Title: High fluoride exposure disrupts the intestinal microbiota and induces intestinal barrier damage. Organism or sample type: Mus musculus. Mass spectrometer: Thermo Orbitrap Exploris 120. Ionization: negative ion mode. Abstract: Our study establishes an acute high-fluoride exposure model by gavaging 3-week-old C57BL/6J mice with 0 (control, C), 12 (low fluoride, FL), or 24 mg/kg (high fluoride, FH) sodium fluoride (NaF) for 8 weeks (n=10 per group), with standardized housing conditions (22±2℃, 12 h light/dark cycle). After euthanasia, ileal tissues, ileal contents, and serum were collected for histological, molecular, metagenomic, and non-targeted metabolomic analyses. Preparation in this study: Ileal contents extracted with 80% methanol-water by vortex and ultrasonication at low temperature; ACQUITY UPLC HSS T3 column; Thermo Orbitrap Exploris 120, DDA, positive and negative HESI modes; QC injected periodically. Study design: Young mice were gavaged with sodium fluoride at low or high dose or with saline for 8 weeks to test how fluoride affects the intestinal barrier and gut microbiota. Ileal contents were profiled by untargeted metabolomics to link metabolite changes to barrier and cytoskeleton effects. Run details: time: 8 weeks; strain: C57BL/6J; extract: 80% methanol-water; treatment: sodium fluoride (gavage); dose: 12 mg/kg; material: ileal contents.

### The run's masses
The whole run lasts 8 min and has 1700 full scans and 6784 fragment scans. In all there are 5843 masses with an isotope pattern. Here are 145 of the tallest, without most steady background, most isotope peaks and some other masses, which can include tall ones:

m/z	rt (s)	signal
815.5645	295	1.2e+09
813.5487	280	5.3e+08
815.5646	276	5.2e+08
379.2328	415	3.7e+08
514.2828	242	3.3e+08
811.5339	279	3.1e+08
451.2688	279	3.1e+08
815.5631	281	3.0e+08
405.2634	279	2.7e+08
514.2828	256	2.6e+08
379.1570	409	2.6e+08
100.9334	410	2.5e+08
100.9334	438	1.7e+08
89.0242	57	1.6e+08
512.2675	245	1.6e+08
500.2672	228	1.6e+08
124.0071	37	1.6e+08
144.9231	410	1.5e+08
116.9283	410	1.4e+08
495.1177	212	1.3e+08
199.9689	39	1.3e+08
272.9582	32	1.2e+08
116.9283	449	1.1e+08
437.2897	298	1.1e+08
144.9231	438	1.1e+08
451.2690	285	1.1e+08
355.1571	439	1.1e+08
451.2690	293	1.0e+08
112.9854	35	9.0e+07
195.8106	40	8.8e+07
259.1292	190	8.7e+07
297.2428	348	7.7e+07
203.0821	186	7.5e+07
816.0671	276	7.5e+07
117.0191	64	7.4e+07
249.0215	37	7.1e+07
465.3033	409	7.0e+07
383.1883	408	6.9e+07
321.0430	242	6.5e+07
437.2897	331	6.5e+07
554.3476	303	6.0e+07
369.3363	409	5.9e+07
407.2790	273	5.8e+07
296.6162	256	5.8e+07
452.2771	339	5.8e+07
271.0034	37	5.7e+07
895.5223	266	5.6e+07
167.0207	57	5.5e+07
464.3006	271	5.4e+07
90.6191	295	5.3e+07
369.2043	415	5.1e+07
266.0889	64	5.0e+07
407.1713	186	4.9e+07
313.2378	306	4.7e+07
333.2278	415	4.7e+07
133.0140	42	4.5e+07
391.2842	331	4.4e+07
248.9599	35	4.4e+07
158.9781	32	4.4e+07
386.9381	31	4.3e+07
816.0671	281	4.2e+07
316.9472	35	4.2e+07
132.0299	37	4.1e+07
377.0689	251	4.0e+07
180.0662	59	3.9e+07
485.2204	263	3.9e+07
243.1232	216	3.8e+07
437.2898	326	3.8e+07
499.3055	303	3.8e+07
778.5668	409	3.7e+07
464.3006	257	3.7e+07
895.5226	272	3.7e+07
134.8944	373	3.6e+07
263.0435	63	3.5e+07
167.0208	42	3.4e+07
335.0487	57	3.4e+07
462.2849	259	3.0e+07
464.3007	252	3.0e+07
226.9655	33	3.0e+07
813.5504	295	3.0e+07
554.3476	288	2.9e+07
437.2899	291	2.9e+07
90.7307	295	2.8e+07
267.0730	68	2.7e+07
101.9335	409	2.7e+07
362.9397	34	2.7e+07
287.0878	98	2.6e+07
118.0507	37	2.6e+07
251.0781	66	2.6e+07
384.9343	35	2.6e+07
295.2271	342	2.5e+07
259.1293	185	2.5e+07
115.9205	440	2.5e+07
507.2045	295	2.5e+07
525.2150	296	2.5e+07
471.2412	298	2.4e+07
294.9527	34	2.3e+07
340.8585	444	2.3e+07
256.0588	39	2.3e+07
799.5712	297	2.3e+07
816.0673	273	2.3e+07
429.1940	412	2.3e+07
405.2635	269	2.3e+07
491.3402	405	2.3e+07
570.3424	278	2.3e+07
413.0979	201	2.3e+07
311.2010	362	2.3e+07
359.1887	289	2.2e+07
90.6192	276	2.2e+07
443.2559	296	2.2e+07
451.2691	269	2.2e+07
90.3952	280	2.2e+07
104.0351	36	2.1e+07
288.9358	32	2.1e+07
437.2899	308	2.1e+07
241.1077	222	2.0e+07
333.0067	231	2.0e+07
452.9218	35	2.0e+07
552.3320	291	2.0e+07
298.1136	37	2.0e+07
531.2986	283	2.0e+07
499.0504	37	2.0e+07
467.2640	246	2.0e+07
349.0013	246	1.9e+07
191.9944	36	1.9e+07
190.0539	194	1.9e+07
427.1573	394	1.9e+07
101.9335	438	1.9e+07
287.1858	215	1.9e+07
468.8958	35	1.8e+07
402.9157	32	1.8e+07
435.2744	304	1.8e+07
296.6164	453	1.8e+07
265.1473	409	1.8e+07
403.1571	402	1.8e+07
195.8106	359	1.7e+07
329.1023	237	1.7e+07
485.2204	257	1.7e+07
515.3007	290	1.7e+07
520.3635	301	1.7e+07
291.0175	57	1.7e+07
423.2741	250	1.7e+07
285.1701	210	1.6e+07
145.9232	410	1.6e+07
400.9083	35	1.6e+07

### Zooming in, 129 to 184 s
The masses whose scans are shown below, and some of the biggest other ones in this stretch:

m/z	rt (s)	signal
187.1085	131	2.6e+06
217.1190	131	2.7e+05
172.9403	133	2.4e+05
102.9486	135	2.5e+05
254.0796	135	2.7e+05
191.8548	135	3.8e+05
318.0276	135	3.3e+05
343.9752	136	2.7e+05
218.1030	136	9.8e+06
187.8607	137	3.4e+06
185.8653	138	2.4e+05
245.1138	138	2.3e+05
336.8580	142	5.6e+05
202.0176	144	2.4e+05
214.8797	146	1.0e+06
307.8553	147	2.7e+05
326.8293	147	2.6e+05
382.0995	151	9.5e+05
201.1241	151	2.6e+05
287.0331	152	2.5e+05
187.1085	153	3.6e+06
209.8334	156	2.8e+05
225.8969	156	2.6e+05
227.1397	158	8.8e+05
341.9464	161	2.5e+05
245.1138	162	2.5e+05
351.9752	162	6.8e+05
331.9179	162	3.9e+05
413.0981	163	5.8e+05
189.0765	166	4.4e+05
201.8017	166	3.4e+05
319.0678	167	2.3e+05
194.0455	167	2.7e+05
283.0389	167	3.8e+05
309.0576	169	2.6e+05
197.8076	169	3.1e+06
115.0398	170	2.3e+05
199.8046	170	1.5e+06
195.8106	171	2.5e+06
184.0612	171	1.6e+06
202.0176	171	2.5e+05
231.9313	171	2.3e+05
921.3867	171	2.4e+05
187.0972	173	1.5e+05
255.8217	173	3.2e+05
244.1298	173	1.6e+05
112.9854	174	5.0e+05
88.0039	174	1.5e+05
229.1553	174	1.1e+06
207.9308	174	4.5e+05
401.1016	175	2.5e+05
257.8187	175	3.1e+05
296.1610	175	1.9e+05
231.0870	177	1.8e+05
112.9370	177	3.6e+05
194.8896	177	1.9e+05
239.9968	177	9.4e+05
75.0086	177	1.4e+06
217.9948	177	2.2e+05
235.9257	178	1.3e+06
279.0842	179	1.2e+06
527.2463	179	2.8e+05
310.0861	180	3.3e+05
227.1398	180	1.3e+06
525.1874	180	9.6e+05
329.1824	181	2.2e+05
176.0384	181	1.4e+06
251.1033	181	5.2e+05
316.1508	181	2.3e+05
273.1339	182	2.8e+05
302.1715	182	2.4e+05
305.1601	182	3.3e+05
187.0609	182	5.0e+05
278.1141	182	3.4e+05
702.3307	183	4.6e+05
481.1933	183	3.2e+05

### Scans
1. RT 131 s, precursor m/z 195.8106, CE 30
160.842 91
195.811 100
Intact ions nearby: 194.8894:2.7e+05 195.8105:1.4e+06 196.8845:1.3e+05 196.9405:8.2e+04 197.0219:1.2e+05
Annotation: Reads as inorganic or metal-containing ion.

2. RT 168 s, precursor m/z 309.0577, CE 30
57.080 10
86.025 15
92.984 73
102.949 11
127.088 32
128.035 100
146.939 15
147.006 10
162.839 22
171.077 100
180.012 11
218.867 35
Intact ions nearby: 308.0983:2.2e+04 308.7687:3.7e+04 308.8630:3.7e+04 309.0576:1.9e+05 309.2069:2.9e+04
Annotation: Ion C10H17N2O5S2-, likely [M-H]- of C10H18N2O5S2; structure open. Likely class: Carboxylic acids and derivatives.
Peaks: m/z 180.012 C8H6NO2S- | m/z 171.077 C7H11N2O3- | m/z 147.006 C4H7N2S2- | m/z 128.035 C5H6NO3- | m/z 127.088 C6H11N2O- | m/z 86.025 C3H4NO2-
Structure candidates for C10H18N2O5S2 [M-H]-, most likely first: CSCSCC(NC(=O)CCC(N)C(=O)O)C(=O)O (in silico) 0.16 | CCSSCC(NC(=O)CCC(N)C(=O)O)C(=O)O (in silico) 0.04 | other 0.80

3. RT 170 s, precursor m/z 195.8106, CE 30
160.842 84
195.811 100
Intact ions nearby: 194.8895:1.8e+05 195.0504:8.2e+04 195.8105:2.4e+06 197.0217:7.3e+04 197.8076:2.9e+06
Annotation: Reads as inorganic or metal-containing ion.

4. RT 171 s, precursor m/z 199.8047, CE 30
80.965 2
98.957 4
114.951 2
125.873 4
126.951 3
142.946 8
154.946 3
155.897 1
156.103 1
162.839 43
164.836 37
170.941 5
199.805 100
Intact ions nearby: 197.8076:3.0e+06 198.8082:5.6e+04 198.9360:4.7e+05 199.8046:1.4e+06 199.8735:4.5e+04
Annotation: Reads as inorganic or metal-containing ion.

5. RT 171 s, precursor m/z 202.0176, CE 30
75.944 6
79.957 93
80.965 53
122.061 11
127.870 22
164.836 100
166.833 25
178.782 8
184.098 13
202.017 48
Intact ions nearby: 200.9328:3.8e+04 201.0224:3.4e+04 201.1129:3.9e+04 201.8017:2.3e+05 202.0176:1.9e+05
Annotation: Ion C7H8NO4S-, likely [M-H]- of C7H9NO4S; structure open. The spectrum may be mixed.

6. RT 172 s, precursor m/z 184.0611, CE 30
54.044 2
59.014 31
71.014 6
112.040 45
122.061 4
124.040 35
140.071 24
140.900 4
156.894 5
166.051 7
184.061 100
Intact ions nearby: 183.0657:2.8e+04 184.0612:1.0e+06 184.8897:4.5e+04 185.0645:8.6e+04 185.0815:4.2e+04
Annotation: Ion formula C8H10NO4-; adduct and structure open.
Peaks: m/z 184.061 C8H10NO4- (precursor) | m/z 166.051 C8H8NO3- | m/z 140.071 C7H10NO2- | m/z 124.040 C6H6NO2- | m/z 122.061 C7H8NO- | m/z 112.040 C5H6NO2- | m/z 71.014 C3H3O2- | m/z 59.014 C2H3O2-

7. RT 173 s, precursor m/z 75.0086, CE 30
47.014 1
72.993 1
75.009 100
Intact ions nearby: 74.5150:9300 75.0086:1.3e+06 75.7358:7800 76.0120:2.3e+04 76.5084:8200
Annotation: Ion formula C2H3O3-; adduct and structure open. May be an in-source fragment.

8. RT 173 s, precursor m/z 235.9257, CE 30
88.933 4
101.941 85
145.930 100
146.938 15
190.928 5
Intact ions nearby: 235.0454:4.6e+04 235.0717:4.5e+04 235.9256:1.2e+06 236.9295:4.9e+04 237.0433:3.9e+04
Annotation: Reads as inorganic or metal-containing ion.

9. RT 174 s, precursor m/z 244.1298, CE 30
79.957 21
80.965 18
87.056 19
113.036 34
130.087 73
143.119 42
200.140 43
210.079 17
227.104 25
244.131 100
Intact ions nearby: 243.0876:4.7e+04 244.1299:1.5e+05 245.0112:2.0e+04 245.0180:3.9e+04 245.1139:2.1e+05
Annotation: Ion C10H18N3O4-, likely [M-H]- of C10H19N3O4; structure open. Likely class: Carboxylic acids and derivatives.
Peaks: m/z 244.131 C10H18N3O4- (precursor) | m/z 227.104 C10H15N2O4- | m/z 200.140 C9H18N3O2- | m/z 143.119 C7H15N2O- | m/z 130.087 C6H12NO2- | m/z 113.036 C4H5N2O2- | m/z 87.056 C3H7N2O-
Structure candidates for C10H19N3O4 [M-H]-, most likely first: Gly-Gly-Leu, CC(C)CC(NC(=O)CNC(=O)CN)C(=O)O 0.10 | Gly-Gly-Ile, CCC(C)C(NC(=O)CNC(=O)CN)C(=O)O 0.04 | other 0.86

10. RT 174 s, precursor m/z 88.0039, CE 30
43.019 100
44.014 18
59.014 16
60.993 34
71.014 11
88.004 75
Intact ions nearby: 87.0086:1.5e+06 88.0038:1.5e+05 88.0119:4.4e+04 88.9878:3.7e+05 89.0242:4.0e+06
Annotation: Losses from the precursor: HCN to 60.993, CO2 to 44.014.

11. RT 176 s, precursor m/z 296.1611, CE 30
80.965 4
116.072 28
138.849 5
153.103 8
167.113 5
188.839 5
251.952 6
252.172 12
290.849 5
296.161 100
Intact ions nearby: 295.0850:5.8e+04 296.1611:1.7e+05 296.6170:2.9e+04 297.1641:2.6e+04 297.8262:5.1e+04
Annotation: Tentative composition C14H22N3O4-. Another ion of the same compound would help confirm this.
Peaks: m/z 296.161 C14H22N3O4- (precursor) | m/z 252.172 C13H22N3O2- | m/z 153.103 C8H13N2O- | m/z 116.072 C5H10NO2-

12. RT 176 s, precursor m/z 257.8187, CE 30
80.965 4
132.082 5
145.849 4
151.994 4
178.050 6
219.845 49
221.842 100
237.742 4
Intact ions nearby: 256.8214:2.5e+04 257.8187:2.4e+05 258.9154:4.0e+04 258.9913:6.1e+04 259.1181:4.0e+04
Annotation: Reads as inorganic or metal-containing ion. A better scan would help confirm this.

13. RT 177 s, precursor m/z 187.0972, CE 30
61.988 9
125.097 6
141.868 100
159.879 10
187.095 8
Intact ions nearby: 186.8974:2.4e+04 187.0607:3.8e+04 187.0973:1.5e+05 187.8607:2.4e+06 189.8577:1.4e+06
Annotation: Reads as inorganic or metal-containing ion. The spectrum may be mixed.

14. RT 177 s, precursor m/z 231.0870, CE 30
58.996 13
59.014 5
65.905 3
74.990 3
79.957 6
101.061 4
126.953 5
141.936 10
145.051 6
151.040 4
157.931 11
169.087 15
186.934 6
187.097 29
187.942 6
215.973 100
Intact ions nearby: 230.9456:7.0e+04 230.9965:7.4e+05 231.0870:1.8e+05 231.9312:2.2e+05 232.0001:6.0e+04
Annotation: Ion formula C10H15O6-; adduct and structure open. A better scan would help confirm this. The spectrum may be mixed.

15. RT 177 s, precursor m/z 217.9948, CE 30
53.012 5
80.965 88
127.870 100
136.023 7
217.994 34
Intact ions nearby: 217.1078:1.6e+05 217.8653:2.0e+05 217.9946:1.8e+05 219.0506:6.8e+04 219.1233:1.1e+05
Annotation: Reads as inorganic or metal-containing ion. The spectrum may be mixed.

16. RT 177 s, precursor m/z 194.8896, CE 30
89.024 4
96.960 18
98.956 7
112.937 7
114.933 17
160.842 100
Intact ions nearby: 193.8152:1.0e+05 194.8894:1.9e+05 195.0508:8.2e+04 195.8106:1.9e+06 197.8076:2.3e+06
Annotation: Reads as inorganic or metal-containing ion.

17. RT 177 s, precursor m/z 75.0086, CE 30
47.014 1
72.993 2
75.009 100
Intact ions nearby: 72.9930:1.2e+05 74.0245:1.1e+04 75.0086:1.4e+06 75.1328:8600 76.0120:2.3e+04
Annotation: Ion formula C2H3O3-; adduct and structure open. May be an in-source fragment.

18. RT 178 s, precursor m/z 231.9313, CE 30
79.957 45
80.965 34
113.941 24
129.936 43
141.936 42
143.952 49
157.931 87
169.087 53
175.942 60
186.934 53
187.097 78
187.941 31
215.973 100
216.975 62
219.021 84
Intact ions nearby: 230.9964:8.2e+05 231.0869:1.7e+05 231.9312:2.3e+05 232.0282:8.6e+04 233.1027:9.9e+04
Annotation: Reads as inorganic or metal-containing ion.

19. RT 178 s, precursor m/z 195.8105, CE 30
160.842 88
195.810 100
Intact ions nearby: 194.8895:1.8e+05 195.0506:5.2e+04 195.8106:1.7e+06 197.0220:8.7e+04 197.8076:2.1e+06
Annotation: Reads as inorganic or metal-containing ion.

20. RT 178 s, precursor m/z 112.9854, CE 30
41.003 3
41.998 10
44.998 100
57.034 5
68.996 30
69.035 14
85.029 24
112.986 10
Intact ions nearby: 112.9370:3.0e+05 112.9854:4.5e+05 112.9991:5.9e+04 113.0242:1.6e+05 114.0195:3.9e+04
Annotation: Ion C2F3O2-, likely [M-H]- of C2HF3O2; structure open. The spectrum may be mixed.

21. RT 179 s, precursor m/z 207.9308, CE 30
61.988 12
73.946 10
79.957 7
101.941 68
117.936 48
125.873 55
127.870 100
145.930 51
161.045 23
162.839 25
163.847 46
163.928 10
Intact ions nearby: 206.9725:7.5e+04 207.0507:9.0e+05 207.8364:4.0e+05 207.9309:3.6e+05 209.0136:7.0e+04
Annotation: Reads as inorganic or metal-containing ion. The spectrum may be mixed.

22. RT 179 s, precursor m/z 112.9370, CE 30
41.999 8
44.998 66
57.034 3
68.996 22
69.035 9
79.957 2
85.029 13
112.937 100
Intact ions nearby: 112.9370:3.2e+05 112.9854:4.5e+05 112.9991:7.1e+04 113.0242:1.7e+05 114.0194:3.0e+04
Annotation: No confident match or formula. The spectrum may be mixed.

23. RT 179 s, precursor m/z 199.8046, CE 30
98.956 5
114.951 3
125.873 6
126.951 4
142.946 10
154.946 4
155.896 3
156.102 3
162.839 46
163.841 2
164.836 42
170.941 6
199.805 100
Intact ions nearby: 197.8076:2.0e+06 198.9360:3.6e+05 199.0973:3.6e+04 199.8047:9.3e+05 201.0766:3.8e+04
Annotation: Reads as inorganic or metal-containing ion.

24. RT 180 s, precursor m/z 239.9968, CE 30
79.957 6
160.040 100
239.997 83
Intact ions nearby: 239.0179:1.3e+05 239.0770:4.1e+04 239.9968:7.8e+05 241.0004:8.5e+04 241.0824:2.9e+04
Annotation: Ion C9H6NO5S-, likely [M-H]- of C9H7NO5S; structure open.
Peaks: m/z 239.997 C9H6NO5S- (precursor) | m/z 160.040 C9H6NO2-
Structure candidates for C9H7NO5S [M-H]-, most likely first: (8-hydroxyquinolin-5-yl) hydrogen sulfate, O=S(=O)(O)Oc1ccc(O)c2ncccc12 0.15 | 2,8-Quinolinediol 2-sulfate, O=S(=O)(O)Oc1ccc2cccc(O)c2n1 0.05 | other 0.80

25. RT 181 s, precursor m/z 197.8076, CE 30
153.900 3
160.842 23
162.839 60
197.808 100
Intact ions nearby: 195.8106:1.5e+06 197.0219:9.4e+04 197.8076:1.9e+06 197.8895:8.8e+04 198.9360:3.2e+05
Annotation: Reads as inorganic or metal-containing ion.

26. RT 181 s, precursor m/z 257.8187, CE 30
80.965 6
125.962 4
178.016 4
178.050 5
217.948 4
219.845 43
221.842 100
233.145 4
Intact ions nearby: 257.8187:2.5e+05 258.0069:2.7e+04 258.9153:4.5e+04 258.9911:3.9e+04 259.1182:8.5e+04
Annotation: Reads as inorganic or metal-containing ion. A better scan would help confirm this.

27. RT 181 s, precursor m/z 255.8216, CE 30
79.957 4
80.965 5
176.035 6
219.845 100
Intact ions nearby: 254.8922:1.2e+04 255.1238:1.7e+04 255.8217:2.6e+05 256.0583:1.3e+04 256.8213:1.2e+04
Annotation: Reads as inorganic or metal-containing ion.

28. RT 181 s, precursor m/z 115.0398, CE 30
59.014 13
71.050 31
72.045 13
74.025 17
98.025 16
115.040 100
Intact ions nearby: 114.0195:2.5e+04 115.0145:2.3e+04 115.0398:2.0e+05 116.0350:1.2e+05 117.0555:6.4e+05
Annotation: Ion formula C5H7O3-; adduct and structure open. A better scan would help confirm this.

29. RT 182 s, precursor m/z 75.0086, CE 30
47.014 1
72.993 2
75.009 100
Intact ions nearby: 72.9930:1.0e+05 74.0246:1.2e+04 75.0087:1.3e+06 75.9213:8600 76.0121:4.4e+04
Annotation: Ion formula C2H3O3-; adduct and structure open. A better scan would help confirm this.

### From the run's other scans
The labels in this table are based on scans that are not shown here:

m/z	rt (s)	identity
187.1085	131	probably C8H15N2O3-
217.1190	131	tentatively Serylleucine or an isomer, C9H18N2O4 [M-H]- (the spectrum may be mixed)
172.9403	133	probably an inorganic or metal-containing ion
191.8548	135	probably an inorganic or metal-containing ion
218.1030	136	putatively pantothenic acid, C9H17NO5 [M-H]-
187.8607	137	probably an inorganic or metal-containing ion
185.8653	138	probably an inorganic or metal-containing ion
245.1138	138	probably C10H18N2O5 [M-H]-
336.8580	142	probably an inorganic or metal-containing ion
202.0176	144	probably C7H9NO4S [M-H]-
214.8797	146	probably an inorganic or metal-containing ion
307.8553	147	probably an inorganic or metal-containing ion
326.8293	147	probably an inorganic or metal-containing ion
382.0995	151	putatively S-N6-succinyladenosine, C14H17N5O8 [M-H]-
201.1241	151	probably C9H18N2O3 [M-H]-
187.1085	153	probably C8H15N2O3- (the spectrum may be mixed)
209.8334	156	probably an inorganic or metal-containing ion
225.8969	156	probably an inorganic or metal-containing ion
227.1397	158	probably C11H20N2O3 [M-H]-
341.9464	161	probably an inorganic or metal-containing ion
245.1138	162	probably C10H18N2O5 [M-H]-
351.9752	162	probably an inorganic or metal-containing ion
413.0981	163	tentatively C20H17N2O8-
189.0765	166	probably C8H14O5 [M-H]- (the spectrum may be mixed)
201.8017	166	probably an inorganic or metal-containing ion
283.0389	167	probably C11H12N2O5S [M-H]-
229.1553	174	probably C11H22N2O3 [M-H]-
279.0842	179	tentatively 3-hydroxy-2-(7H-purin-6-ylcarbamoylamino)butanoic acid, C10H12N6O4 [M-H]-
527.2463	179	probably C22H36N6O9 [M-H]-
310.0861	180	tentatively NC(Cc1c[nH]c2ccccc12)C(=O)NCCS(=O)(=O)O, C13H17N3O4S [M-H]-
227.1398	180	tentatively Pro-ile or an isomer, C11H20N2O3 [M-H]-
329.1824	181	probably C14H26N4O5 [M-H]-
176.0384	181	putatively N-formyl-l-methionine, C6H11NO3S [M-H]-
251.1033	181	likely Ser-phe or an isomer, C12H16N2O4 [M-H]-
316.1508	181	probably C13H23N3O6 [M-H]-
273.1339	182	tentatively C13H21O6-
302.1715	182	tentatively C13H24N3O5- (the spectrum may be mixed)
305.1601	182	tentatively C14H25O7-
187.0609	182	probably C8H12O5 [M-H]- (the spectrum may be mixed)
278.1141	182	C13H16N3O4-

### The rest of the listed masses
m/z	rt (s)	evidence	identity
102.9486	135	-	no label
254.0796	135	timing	probably [M+Cl]- of the molecule that gives 218.1030 (putatively pantothenic acid)
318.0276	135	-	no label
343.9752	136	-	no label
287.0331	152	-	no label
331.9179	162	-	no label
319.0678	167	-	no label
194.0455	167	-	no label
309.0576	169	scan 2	probably C10H18N2O5S2 [M-H]-
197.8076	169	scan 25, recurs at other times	probably an inorganic or metal-containing ion (perhaps background, or a peak's tail)
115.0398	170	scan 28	probably C5H7O3-
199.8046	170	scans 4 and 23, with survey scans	probably an isotope peak of 197.8076
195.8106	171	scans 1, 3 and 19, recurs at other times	probably an inorganic or metal-containing ion (perhaps background, or a peak's tail)
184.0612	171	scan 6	C8H10NO4-
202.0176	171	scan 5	probably C7H9NO4S [M-H]- (the spectrum may be mixed)
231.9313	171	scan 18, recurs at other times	probably an inorganic or metal-containing ion (perhaps background, or a peak's tail)
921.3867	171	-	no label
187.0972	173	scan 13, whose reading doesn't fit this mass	no label
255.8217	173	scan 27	probably an inorganic or metal-containing ion
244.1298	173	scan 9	probably C10H19N3O4 [M-H]-
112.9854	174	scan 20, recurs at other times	probably C2HF3O2 [M-H]- (the spectrum may be mixed) (perhaps background, or a peak's tail)
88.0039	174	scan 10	no label
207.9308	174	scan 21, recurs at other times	probably an inorganic or metal-containing ion (perhaps background, or a peak's tail)
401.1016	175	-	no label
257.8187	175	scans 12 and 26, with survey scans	probably an isotope peak of 255.8217
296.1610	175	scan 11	tentatively C14H22N3O4-
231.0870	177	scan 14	probably C10H15O6- (the spectrum may be mixed)
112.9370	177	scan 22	no label
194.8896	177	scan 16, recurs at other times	probably an inorganic or metal-containing ion (perhaps background, or a peak's tail)
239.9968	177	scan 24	probably C9H7NO5S [M-H]-
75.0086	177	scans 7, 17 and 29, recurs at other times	probably C2H3O3- (perhaps background, or a peak's tail)
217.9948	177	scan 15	probably an inorganic or metal-containing ion
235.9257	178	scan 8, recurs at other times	probably an inorganic or metal-containing ion (perhaps background, or a peak's tail)
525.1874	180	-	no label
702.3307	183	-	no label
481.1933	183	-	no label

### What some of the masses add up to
- At 136 s, 2 masses probably come from one molecule, putatively pantothenic acid (C9H17NO5): 218.1030 [M-H]- and 254.0796 [M+Cl]-.